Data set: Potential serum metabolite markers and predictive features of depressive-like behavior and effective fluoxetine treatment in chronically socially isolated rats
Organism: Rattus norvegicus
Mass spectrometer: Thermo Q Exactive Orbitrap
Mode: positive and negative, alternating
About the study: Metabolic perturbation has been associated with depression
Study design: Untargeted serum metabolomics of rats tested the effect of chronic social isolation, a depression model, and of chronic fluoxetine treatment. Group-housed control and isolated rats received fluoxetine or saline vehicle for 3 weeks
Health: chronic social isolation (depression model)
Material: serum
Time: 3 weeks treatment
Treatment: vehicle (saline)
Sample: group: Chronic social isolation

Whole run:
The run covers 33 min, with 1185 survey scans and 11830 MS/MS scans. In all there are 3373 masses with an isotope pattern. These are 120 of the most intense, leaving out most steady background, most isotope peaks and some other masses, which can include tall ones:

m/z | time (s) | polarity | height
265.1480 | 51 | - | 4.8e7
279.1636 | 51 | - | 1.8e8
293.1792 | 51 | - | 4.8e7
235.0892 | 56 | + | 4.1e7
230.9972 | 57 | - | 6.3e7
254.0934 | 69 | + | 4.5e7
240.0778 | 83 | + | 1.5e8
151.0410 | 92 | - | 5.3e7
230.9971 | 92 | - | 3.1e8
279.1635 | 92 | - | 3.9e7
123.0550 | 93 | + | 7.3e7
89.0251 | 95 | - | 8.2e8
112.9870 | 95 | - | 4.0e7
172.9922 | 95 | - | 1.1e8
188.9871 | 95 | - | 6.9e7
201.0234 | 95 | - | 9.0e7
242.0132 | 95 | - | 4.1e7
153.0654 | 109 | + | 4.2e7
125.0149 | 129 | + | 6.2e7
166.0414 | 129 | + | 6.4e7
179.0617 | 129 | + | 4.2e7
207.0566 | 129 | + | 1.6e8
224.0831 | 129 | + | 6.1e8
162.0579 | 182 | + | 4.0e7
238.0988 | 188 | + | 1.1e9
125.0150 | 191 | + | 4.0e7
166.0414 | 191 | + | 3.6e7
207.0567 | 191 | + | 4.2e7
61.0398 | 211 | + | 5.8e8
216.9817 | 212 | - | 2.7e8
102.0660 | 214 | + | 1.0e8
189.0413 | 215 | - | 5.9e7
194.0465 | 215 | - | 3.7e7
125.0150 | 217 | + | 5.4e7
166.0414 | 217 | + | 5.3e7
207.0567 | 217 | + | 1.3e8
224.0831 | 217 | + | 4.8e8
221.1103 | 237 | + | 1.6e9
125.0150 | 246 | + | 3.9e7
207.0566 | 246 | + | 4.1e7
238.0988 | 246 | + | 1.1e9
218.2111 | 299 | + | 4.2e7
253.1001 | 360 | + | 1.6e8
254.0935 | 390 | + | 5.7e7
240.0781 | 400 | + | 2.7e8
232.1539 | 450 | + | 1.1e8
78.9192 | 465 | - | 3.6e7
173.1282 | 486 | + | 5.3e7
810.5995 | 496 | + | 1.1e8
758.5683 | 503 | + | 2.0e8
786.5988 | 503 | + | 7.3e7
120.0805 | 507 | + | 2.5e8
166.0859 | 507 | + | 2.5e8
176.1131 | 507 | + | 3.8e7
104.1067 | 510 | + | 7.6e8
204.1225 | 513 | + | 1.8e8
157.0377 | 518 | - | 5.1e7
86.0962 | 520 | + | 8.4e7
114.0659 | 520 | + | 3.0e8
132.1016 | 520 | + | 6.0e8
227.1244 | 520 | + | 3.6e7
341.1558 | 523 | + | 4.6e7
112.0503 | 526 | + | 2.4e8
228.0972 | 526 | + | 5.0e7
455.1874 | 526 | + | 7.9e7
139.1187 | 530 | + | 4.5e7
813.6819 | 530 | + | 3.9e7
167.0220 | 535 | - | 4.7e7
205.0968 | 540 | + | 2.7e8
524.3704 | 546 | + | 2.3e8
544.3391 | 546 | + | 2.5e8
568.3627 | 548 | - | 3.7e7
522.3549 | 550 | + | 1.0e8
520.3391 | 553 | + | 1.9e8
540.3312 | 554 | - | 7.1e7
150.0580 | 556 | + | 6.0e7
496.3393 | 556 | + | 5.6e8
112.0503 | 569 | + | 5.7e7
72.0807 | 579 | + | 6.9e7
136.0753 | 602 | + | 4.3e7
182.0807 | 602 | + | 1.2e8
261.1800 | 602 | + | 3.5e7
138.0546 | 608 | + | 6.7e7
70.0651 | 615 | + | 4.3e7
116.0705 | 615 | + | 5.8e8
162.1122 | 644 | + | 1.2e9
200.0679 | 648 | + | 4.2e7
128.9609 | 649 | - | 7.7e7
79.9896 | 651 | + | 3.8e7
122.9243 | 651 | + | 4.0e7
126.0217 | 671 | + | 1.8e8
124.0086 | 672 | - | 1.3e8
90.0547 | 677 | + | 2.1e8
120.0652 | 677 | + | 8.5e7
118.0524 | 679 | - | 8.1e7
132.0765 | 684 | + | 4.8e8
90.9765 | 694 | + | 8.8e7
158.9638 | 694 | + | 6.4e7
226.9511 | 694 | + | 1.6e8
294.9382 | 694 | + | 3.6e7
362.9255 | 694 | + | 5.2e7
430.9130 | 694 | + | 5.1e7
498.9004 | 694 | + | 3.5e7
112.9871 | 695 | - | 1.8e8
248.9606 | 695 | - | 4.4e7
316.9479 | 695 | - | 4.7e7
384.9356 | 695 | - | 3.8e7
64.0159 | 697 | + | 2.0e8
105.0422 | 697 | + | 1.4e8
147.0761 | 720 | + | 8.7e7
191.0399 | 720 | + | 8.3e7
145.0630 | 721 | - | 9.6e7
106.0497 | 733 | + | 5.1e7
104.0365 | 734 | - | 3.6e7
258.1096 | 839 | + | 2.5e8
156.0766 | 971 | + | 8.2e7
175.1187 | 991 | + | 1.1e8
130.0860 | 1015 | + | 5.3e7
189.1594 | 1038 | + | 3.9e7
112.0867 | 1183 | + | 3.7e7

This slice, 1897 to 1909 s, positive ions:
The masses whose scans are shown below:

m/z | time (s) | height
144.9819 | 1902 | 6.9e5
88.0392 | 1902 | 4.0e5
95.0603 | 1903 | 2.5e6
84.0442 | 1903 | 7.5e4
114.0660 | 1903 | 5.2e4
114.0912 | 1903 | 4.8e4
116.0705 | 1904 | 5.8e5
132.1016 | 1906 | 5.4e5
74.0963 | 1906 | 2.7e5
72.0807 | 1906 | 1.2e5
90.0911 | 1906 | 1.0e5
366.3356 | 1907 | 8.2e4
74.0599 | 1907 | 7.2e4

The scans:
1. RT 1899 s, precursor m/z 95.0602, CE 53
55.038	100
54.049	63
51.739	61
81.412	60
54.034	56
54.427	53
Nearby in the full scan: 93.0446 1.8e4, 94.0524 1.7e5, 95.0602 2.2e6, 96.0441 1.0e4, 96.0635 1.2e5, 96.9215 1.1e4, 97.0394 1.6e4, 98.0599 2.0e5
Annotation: Ion formula probably C5H7N2+. Much of the strong signal is not assigned to this ion.

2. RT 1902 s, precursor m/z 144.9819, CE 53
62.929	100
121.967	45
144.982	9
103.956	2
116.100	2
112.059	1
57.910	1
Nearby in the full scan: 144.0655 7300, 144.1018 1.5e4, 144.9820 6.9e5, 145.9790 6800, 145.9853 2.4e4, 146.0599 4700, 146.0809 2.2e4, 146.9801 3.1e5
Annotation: Likely inorganic or metal-containing ion.

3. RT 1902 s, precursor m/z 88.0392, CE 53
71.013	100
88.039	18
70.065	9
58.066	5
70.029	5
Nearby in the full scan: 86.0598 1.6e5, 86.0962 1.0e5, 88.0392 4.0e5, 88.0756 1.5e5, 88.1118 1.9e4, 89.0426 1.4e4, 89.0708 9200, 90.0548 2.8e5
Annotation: Composition C3H6NO2+; not identified further.
Peak assignments: 70.029 = C3H4NO+ (H2O lost) | 71.013 = C3H3O2+ (NH3 lost) | 88.039 = C3H6NO2+ precursor

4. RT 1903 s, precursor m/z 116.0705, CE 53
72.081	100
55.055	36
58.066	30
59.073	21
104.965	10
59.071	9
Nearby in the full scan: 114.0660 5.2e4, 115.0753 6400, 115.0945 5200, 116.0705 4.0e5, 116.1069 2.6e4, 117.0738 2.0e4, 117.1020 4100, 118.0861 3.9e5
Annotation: Composition C5H10NO2+; not identified further.
Peak assignments: 55.055 = C4H7+ (CH3NO2 lost) | 58.066 = C3H8N+ (C2H2O2 lost) | 72.081 = C4H10N+ (CO2 lost)

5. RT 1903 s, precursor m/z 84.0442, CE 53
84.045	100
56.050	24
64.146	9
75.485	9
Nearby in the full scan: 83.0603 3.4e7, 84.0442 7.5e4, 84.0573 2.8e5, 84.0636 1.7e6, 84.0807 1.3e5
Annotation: C4H6NO+; most likely C4H5NO as [M+H]+. No structure assigned. A better scan would help confirm this. The spectrum may be mixed.
Peak assignments: 56.050 = C3H6N+ (CO lost) | 84.045 = C4H6NO+ precursor

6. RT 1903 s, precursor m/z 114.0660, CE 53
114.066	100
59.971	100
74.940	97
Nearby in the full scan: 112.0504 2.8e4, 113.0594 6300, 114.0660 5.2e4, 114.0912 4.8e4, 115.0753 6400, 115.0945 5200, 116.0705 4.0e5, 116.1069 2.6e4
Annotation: Ion formula probably C4H8N3O+. A better scan would help confirm this. The spectrum may be mixed.

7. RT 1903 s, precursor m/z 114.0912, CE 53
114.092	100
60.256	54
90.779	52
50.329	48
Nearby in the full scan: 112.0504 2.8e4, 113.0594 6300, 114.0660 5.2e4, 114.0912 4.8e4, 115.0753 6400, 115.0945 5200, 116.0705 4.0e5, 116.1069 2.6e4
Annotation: Composition C6H12NO+; not identified further. A better scan would help confirm this. The spectrum may be mixed.

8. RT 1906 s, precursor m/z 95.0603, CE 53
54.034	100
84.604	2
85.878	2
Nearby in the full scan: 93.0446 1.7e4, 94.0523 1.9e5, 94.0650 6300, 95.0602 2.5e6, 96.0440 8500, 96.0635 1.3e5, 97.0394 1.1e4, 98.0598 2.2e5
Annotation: Composition C5H7N2+; not identified further. A better scan would help confirm this.
Peak assignments: 54.034 = C3H4N+ (C2H3N lost)

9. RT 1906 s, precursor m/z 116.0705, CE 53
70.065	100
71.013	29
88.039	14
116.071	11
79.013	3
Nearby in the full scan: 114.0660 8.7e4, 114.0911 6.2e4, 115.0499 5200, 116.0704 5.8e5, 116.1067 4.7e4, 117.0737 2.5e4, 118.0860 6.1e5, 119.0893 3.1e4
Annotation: [M+H]+ of C5H9NO2; best candidate, uncertain: Proline, O=C(O)C1CCCN1.
Peak assignments: 70.065 = C4H8N+ (CH2O2 lost) | 71.013 = C3H3O2+ (C2H7N lost) | 88.039 = C3H6NO2+ (C2H4 lost) | 116.071 = C5H10NO2+ precursor
Ranked candidates for C5H9NO2 [M+H]+: Proline, O=C(O)C1CCCN1, p=59% | other, p=41%

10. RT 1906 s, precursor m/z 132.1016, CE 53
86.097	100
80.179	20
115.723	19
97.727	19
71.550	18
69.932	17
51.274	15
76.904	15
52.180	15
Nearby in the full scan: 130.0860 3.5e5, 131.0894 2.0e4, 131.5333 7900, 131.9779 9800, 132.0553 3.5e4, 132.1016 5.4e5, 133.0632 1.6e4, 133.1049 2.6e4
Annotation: C6H14NO2+; most likely C6H13NO2 as [M+H]+. No structure assigned. Much of the strong signal is not assigned to this ion.

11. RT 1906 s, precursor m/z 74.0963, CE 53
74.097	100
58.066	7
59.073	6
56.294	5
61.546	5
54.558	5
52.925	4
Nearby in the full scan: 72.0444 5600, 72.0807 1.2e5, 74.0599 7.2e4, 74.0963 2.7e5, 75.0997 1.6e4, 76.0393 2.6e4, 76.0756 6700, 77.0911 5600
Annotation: C4H12N+; most likely C4H11N as [M+H]+. No structure assigned.

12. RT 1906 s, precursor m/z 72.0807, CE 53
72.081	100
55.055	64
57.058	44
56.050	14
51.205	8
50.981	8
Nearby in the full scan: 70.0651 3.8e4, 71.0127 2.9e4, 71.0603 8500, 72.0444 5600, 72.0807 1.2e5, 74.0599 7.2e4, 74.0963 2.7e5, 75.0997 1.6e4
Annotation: C4H10N+; most likely C4H9N as [M+H]+. No structure assigned.
Peak assignments: 55.055 = C4H7+ (NH3 lost) | 56.050 = C3H6N+ (CH4 lost) | 72.081 = C4H10N+ precursor

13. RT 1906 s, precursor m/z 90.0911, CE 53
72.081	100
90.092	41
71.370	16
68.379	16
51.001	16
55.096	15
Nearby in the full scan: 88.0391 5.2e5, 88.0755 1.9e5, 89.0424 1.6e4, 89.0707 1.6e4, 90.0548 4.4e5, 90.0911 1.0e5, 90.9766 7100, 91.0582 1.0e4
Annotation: [M+H]+ of C4H11NO, probably Dimethylethanolamine, CN(C)CCO. Class: Organonitrogen compounds. A better scan would help confirm this. The spectrum may be mixed.
Peak assignments: 72.081 = C4H10N+ (H2O lost) | 90.092 = C4H12NO+ precursor
Ranked candidates for C4H11NO [M+H]+: Dimethylethanolamine, CN(C)CCO, p=72% | other, p=28%

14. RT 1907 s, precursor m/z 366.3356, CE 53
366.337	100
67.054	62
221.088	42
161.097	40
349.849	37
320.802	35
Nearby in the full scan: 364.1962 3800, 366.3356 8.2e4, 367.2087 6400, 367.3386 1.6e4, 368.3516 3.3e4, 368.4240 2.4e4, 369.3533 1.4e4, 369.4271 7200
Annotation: Ion formula probably C23H44NO2+.

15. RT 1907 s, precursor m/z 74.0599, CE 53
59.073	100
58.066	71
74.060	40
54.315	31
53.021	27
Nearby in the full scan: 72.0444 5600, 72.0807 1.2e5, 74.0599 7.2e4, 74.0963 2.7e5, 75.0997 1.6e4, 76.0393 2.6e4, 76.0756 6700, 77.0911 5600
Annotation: Composition C3H8NO+; not identified further. The spectrum may be mixed.

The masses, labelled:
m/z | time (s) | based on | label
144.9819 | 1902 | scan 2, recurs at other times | probably an inorganic or metal-containing ion (perhaps background, or a peak's tail)
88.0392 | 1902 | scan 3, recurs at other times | C3H6NO2+ (perhaps background, or a peak's tail)
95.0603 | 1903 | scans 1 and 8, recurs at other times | tentatively C5H7N2+ (the spectrum may be mixed) (perhaps background, or a peak's tail)
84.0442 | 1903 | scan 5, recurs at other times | probably C4H5NO [M+H]+ (the spectrum may be mixed) (perhaps background, or a peak's tail)
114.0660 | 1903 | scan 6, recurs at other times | tentatively C4H8N3O+ (the spectrum may be mixed) (perhaps background, or a peak's tail)
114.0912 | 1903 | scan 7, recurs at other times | probably C6H12NO+ (the spectrum may be mixed) (perhaps background, or a peak's tail)
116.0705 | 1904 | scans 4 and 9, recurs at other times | tentatively Proline, C5H9NO2 [M+H]+ (perhaps background, or a peak's tail)
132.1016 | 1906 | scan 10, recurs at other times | probably C6H13NO2 [M+H]+ (the spectrum may be mixed) (perhaps background, or a peak's tail)
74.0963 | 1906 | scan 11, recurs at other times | probably C4H11N [M+H]+ (perhaps background, or a peak's tail)
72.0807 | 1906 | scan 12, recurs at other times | probably C4H9N [M+H]+ (perhaps background, or a peak's tail)
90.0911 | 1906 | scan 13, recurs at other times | likely Dimethylethanolamine, C4H11NO [M+H]+ (the spectrum may be mixed) (perhaps background, or a peak's tail)
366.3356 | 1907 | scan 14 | tentatively C23H44NO2+
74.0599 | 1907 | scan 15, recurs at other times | probably C3H8NO+ (the spectrum may be mixed) (perhaps background, or a peak's tail)